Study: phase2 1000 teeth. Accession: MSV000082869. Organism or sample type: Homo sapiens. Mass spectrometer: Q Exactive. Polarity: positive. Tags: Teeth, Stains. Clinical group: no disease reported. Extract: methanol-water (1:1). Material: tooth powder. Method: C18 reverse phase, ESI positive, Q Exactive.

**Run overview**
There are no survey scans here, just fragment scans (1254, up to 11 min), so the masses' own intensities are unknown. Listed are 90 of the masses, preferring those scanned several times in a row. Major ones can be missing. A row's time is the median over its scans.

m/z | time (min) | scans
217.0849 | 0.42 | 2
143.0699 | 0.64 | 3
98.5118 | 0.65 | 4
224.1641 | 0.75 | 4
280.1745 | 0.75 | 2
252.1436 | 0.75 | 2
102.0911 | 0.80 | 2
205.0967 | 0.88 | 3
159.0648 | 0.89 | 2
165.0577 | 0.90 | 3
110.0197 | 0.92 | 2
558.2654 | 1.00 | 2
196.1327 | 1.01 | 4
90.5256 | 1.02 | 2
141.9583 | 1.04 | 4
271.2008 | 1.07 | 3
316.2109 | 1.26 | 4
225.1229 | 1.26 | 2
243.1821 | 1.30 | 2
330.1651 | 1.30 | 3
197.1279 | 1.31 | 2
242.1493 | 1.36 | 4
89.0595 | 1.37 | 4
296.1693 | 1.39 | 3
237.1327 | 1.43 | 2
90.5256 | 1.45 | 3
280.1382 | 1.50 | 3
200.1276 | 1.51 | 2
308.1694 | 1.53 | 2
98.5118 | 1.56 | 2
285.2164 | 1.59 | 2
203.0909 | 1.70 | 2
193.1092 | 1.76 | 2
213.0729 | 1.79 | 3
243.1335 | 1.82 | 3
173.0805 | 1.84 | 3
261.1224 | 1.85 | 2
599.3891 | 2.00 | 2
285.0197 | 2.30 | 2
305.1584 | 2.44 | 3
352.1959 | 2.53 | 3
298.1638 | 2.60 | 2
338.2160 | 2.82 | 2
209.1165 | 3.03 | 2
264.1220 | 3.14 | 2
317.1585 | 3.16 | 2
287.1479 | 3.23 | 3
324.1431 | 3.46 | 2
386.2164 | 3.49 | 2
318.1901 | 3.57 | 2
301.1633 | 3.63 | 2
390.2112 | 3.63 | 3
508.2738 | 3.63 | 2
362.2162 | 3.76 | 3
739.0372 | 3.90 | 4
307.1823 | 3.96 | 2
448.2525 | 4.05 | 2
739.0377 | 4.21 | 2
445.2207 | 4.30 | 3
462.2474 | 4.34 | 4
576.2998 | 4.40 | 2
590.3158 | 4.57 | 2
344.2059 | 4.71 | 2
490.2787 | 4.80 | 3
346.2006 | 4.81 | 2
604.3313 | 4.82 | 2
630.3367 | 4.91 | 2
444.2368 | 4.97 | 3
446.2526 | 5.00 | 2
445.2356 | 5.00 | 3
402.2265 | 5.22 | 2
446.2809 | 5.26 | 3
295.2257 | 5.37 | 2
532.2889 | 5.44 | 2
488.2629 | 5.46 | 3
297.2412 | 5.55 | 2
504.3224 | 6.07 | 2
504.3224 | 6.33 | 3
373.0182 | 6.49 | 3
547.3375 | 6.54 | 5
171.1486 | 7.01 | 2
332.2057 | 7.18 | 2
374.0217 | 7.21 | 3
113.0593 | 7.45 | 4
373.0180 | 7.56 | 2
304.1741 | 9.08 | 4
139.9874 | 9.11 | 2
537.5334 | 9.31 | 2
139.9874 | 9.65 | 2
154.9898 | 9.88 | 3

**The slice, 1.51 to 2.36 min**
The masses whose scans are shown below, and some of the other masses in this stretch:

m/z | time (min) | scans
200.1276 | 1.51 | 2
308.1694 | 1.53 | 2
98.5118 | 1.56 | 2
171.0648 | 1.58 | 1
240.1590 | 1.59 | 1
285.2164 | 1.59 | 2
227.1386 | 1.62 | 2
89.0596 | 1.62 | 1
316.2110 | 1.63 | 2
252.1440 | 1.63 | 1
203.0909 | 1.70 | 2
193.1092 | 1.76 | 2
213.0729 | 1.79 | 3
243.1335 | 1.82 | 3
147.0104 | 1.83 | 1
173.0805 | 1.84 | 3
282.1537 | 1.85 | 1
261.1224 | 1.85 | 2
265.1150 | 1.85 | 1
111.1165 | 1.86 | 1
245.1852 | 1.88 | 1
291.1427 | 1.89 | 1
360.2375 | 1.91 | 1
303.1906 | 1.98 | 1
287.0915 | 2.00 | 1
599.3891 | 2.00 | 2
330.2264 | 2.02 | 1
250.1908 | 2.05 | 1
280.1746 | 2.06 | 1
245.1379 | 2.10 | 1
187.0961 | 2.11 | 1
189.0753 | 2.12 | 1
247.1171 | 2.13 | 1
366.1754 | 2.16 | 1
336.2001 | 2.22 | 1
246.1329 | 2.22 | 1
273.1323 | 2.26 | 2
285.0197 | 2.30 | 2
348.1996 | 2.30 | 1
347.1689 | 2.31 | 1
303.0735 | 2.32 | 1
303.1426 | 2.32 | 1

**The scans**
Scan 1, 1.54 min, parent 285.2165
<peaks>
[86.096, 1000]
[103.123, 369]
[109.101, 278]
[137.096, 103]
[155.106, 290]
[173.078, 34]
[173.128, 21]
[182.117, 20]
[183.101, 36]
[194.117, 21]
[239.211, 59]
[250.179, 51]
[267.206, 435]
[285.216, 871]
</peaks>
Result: C15H29N2O3+; most likely C15H28N2O3 as [M+H]+. No structure assigned. (p = 0.86). Likely class: Carboxylic acids and derivatives.
Peak assignments:
- 86.096: C5H12N+ loss of C10H17NO3
- 103.123: C5H15N2+ loss of C10H14O3
- 109.101: C8H13+ loss of C7H16N2O3
- 137.096: C9H13O+ loss of C6H16N2O2
- 155.106: C9H15O2+ loss of C6H14N2O
- 239.211: C14H27N2O+ loss of CH2O2
- 250.179: C15H24NO2+ loss of H2O + NH3
- 267.206: C15H27N2O2+ loss of H2O
- 285.216: C15H29N2O3+ precursor

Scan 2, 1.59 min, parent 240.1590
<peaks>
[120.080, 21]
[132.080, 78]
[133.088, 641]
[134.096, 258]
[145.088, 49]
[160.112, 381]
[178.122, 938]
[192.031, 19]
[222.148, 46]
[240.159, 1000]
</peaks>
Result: Likely 2-[N-[2-(2-hydroxyethoxy)ethyl]-3-methylanilino]ethanol, Cc1cccc(N(CCO)CCOCCO)c1 (C13H21NO3, [M+H]+). (p = 0.72). Likely class: Benzene and substituted derivatives.
Ranked candidates for C13H21NO3 [M+H]+:
- 72% 2-[N-[2-(2-hydroxyethoxy)ethyl]-3-methylanilino]ethanol, Cc1cccc(N(CCO)CCOCCO)c1
- 6% 2-[N-[2-(2-hydroxyethoxy)ethyl]-4-methylanilino]ethanol, Cc1ccc(N(CCO)CCOCCO)cc1
- 22% none of these
Peak assignments:
- 132.080: C9H10N+
- 134.096: C9H12N+ loss of C4H10O3
- 160.112: C11H14N+
- 178.122: C11H16NO+ from *CCN(CCO)c1cccc(C)c1
- 222.148: C13H20NO2+ loss of H2O
- 240.159: C13H22NO3+ precursor

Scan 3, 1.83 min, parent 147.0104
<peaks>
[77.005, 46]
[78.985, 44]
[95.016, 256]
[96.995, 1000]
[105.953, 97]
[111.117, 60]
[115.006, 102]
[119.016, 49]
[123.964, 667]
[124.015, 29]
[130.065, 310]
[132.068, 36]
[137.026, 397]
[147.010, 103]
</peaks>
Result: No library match. Formula: undetermined.

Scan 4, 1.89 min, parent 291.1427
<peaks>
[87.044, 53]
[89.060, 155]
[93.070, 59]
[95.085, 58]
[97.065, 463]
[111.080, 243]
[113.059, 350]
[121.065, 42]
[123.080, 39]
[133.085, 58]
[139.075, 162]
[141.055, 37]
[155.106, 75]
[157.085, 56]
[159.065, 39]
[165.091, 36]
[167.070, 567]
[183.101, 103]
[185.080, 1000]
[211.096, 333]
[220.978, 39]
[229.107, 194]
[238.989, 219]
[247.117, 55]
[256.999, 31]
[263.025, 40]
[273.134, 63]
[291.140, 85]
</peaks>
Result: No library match. Ranked ion formulas (unconfirmed): C13H23O7+, score 0.88. If right, neutral C13H22O7, [M+H]+. If C13H23O7+: fragments: 247.117 C11H19O6+, 229.107 C11H17O5+, 211.096 C11H15O4+, 185.080 C9H13O4+, 183.101 C10H15O3+, 157.085 C8H13O3+, 155.106 C9H15O2+, 139.075 C8H11O2+, 133.085 C6H13O3+, 121.065 C8H9O+, 113.059 C6H9O2+, 111.080 C7H11O+, 97.065 C6H9O+, 95.085 C7H11+, 93.070 C7H9+, 89.060 C4H9O2+, 87.044 C4H7O2+. Precursor loses C6H12O6 to 111.080.

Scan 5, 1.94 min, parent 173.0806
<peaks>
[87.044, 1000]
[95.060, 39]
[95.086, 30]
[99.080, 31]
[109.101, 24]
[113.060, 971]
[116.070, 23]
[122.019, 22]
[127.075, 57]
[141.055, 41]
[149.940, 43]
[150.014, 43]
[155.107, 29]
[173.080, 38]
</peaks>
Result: Ion formula C8H13O4+; adduct and structure open. (p = 0.99).
Peak assignments:
- 87.044: C4H7O2+ loss of C4H6O2
- 113.060: C6H9O2+ loss of C2H4O2
- 127.075: C7H11O2+ loss of CH2O2
- 141.055: C7H9O3+ loss of CH4O
- 173.080: C8H13O4+ precursor

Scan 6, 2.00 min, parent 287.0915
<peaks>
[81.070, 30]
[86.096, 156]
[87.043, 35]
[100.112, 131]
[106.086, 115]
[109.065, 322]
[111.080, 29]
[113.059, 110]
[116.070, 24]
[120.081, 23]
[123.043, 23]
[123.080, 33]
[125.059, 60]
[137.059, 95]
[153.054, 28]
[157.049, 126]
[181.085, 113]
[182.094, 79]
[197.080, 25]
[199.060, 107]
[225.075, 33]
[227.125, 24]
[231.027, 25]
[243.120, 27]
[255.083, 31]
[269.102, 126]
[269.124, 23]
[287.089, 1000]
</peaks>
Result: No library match. Formula: undetermined. Low-mass fragments fit 120.081 C8H10N+, 116.070 C5H10NO2+, 113.059 C6H9O2+, 109.065 C7H9O+, 106.086 C4H12NO2+, 100.112 C6H14N+, 87.043 C4H7O2+, 86.096 C5H12N+, 81.070 C6H9+. Often a marker: 86.096 (leucine or isoleucine immonium); isomers are possible.

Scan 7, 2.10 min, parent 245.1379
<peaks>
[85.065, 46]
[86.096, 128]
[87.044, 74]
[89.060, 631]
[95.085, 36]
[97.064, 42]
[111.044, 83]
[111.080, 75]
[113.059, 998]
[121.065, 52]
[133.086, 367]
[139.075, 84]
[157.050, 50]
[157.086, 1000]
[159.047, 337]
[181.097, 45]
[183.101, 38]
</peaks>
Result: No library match. Formula: undetermined. Low-mass fragments fit 157.086 C8H13O3+, 133.086 C6H13O3+, 113.059 C6H9O2+, 111.080 C7H11O+, 111.044 C6H7O2+, 89.060 C4H9O2+, 87.044 C4H7O2+, 86.096 C5H12N+. Often a marker: 133.086 (polyethylene glycol unit), 89.060 (polyethylene glycol unit); isomers are possible.

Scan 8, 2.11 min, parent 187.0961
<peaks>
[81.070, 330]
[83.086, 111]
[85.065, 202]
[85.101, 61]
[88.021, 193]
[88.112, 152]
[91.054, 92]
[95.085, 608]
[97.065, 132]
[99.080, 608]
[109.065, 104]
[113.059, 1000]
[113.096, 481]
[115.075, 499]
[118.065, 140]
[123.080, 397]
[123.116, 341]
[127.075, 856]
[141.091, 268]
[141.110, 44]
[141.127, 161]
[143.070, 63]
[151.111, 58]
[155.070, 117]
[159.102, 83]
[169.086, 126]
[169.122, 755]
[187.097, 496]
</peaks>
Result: C9H15O4+; most likely C9H14O4 as [M+H]+. No structure assigned. (p = 0.74).
Peak assignments:
- 81.070: C6H9+ loss of C3H6O4
- 83.086: C6H11+ loss of C3H4O4
- 85.065: C5H9O+ loss of C4H6O3
- 85.101: C6H13+ loss of C3H2O4
- 91.054: C7H7+
- 95.085: C7H11+ loss of C2H4O4
- 97.065: C6H9O+ loss of C3H6O3
- 99.080: C6H11O+ loss of C3H4O3
- 109.065: C7H9O+ loss of C2H6O3
- 113.059: C6H9O2+ loss of C3H6O2
- 113.096: C7H13O+ loss of C2H2O3
- 115.075: C6H11O2+ loss of C3H4O2
- 123.080: C8H11O+ loss of CH2O2 + H2O
- 127.075: C7H11O2+ loss of C2H4O2
- 141.091: C8H13O2+ loss of CH2O2
- 143.070: C7H11O3+ loss of C2H4O
- 155.070: C8H11O3+ loss of CH4O
- 159.102: C8H15O3+ loss of CO
- 169.086: C9H13O3+ loss of H2O
- 187.097: C9H15O4+ precursor

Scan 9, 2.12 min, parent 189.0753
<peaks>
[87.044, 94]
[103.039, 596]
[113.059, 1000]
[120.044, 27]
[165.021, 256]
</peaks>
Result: C8H13O5+; most likely C8H12O5 as [M+H]+. No structure assigned. (p = 0.75).
Ranked candidates for C8H12O5 [M+H]+:
- 14% hexahydrofuro[2,3-b]furan-3-yl glycolate, O=C(CO)OC1COC2OCCC12
- 7% 2-methoxycarbonyloxyethyl 2-methylprop-2-enoate, C=C(C)C(=O)OCCOC(=O)OC
- 5% 2-methoxycarbonyloxyethyl (E)-but-2-enoate, CC=CC(=O)OCCOC(=O)OC
- 74% none of these
Peak assignments:
- 87.044: C4H7O2+ loss of C4H6O3
- 103.039: C4H7O3+ loss of C4H6O2
- 113.059: C6H9O2+ loss of C2H4O3

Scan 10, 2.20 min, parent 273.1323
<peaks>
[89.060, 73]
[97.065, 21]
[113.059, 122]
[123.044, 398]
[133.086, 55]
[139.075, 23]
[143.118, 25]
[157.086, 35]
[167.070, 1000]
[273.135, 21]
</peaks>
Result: Ion formula probably C13H21O6+. (p = 0.84).
Peak assignments:
- 89.060: C4H9O2+ loss of C9H12O4
- 113.059: C6H9O2+ loss of C7H12O4
- 123.044: C7H7O2+ loss of C6H14O4
- 133.086: C6H13O3+ loss of C7H8O3
- 167.070: C9H11O3+ loss of C4H10O3
- 273.135: C13H21O6+ precursor

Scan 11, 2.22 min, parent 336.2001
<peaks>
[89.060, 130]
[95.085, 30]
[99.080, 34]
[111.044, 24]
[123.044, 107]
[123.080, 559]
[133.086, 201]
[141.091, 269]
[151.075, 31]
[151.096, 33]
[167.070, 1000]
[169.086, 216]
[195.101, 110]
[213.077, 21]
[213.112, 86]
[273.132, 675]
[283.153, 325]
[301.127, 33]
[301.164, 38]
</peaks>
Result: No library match. Ranked ion formulas (unconfirmed): C15H30NO7+, score 0.66. If right, neutral C15H26O7, [M+NH4]+. If C15H30NO7+: peaks explained: 283.153 C15H23O5+, 273.132 C13H21O6+, 169.086 C9H13O3+, 167.070 C9H11O3+, 141.091 C8H13O2+, 133.086 C6H13O3+, 123.080 C8H11O+, 123.044 C7H7O2+, 89.060 C4H9O2+.

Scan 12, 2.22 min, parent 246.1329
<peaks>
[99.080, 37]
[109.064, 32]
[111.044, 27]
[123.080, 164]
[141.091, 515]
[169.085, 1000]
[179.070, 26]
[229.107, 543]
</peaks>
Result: C11H20NO5+; most likely C11H16O5 as [M+NH4]+. No structure assigned. (p = 0.99).
Peak assignments:
- 123.080: C8H11O+ loss of C3H9NO4
- 141.091: C8H13O2+ loss of C3H7NO3
- 169.085: C9H13O3+ loss of C2H7NO2
- 229.107: C11H17O5+ loss of NH3

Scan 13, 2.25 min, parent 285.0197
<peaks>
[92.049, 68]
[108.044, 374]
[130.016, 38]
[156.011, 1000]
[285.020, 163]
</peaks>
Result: Neutral formula C10H9ClN4O2S ([M+H]+); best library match Sulfachloropyridazine, SMILES Nc1ccc(S(=O)(=O)Nc2ccc(Cl)nn2)cc1. Belongs to Benzenoids / Benzene and substituted derivatives.
Peak assignments:
- 92.049: C6H6N+ from *c1ccc(N)cc1
- 108.044: C6H6NO+ loss of C4H4ClN3OS
- 130.016: C4H5ClN3+ from *Nc1ccc(Cl)nn1
- 156.011: C6H6NO2S+ from *S(=O)(=O)c1ccc(N)cc1
- 285.020: C10H10ClN4O2S+ precursor

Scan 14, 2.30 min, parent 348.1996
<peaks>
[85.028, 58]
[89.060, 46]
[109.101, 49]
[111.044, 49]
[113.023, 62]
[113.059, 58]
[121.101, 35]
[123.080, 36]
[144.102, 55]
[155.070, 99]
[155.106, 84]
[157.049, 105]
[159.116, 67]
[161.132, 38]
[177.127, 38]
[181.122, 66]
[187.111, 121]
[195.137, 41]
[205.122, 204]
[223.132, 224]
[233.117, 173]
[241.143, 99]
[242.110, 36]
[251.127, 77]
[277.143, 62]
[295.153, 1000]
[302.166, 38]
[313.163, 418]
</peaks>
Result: C16H30NO7+; most likely C16H26O7 as [M+NH4]+. No structure assigned. (p = 1.00).
Peak assignments:
- 85.028: C4H5O2+
- 89.060: C4H9O2+
- 109.101: C8H13+
- 111.044: C6H7O2+
- 113.023: C5H5O3+
- 113.059: C6H9O2+
- 155.070: C8H11O3+ loss of C8H19NO4
- 155.106: C9H15O2+ loss of C7H15NO5
- 157.049: C7H9O4+ loss of C9H21NO3
- 159.116: C12H15+
- 181.122: C11H17O2+ loss of C5H13NO5
- 187.111: C13H15O+
- 195.137: C12H19O2+ loss of C4H11NO5
- 205.122: C13H17O2+
- 223.132: C13H19O3+
- 233.117: C14H17O3+
- 241.143: C13H21O4+ loss of C3H9NO3
- 251.127: C14H19O4+
- 277.143: C16H21O4+
- 295.153: C16H23O5+ loss of 2 H2O + NH3
- 313.163: C16H25O6+ loss of H2O + NH3

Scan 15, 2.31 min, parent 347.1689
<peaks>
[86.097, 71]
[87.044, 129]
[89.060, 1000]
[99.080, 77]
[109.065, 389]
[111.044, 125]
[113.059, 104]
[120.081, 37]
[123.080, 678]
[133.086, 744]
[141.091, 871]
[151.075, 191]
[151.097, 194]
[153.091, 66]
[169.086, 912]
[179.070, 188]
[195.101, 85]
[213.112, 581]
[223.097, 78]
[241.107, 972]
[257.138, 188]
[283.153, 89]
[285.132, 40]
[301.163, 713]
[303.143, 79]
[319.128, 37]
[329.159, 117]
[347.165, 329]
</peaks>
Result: Ion formula C16H27O8+; adduct and structure open. (p = 0.93).
Peak assignments:
- 87.044: C4H7O2+
- 89.060: C4H9O2+
- 99.080: C6H11O+
- 109.065: C7H9O+
- 111.044: C6H7O2+
- 113.059: C6H9O2+
- 123.080: C8H11O+
- 133.086: C6H13O3+
- 141.091: C8H13O2+
- 151.075: C9H11O2+ loss of C7H16O6
- 151.097: C6H15O4+ loss of C10H12O4
- 153.091: C9H13O2+ loss of C7H14O6
- 169.086: C9H13O3+ loss of C7H14O5
- 179.070: C10H11O3+
- 195.101: C11H15O3+ loss of C5H12O5
- 213.112: C11H17O4+ loss of C5H10O4
- 241.107: C12H17O5+ loss of C4H10O3
- 257.138: C13H21O5+ loss of C3H6O3
- 283.153: C15H23O5+ loss of CH2O2 + H2O
- 285.132: C14H21O6+ loss of C2H6O2
- 301.163: C15H25O6+ loss of CH2O2
- 303.143: C14H23O7+ loss of C2H4O
- 329.159: C16H25O7+ loss of H2O

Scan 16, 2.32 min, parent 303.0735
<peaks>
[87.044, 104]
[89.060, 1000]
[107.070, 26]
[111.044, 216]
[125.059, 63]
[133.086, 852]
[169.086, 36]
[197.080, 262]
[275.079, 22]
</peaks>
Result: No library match. Ranked ion formulas (unconfirmed): C12H16ClN2O5+, score 0.14. Low-mass fragments fit 133.086 C6H13O3+, 125.059 C7H9O2+, 111.044 C6H7O2+, 89.060 C4H9O2+, 87.044 C4H7O2+. Often a marker: 133.086 (polyethylene glycol unit), 89.060 (polyethylene glycol unit); isomers are possible.

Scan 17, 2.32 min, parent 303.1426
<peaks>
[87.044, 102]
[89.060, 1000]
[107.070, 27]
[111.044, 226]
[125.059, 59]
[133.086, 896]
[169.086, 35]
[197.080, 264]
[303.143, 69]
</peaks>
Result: Ion formula probably C14H23O7+. (p = 0.53).
Peak assignments:
- 87.044: C4H7O2+
- 89.060: C4H9O2+
- 111.044: C6H7O2+ loss of C8H16O5
- 125.059: C7H9O2+ loss of C7H14O5
- 133.086: C6H13O3+ loss of C8H10O4
- 197.080: C10H13O4+ loss of C4H10O3
- 303.143: C14H23O7+ precursor

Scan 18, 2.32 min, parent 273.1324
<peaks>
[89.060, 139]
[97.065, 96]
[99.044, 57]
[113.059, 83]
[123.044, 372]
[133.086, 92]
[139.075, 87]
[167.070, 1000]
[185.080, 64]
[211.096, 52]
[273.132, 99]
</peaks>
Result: Ion formula probably C13H21O6+. (p = 0.84).
Peak assignments:
- 89.060: C4H9O2+ loss of C9H12O4
- 97.065: C6H9O+ loss of C7H12O5
- 99.044: C5H7O2+ loss of C8H14O4
- 113.059: C6H9O2+ loss of C7H12O4
- 123.044: C7H7O2+ loss of C6H14O4
- 133.086: C6H13O3+ loss of C7H8O3
- 139.075: C8H11O2+ loss of C5H10O4
- 167.070: C9H11O3+ loss of C4H10O3
- 185.080: C9H13O4+ loss of C4H8O2
- 211.096: C11H15O4+ loss of C2H6O2
- 273.132: C13H21O6+ precursor

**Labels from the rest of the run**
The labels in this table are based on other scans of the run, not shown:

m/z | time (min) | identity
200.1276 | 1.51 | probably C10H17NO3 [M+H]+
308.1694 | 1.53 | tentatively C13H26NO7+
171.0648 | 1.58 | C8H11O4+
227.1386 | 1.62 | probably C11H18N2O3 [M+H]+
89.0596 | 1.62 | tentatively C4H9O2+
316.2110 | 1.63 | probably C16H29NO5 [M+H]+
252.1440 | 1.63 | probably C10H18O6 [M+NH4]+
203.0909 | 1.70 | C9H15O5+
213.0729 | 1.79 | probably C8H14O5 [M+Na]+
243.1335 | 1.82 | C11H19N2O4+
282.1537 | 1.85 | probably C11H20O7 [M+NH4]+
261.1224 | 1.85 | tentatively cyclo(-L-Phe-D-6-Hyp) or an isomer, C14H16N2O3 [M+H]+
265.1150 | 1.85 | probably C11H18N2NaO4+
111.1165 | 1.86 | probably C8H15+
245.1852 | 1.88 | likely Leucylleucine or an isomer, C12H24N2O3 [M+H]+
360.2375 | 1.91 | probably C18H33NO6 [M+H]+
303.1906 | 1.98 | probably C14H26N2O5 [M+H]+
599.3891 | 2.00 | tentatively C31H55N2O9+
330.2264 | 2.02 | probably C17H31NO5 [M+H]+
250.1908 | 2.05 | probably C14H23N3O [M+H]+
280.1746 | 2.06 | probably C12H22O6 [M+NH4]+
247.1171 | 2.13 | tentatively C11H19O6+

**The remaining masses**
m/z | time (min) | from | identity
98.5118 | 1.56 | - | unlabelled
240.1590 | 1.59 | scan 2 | likely 2-[N-[2-(2-hydroxyethoxy)ethyl]-3-methylanilino]ethanol, C13H21NO3 [M+H]+
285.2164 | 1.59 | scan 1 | probably C15H28N2O3 [M+H]+
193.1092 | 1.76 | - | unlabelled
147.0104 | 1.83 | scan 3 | unlabelled
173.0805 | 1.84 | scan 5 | C8H13O4+
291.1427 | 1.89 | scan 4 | unlabelled
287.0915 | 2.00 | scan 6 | unlabelled
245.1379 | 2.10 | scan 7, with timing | probably [M+H-H2O]+ of the molecule that gives 280.1746 (C12H22O6)
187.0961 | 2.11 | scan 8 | probably C9H14O4 [M+H]+
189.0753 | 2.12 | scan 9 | probably C8H12O5 [M+H]+
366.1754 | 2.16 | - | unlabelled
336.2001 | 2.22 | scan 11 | unlabelled
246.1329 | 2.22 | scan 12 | probably C11H16O5 [M+NH4]+
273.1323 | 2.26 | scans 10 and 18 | tentatively C13H21O6+
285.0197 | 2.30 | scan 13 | putatively Sulfachloropyridazine, C10H9ClN4O2S [M+H]+, often an added standard
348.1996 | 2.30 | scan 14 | probably C16H26O7 [M+NH4]+
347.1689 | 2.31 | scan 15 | C16H27O8+
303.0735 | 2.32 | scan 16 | unlabelled
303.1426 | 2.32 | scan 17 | tentatively C14H23O7+

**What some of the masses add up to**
- At 2.06 min, 2 masses probably come from one molecule, C12H22O6: 280.1746 [M+NH4]+ and 245.1379 [M+H-H2O]+.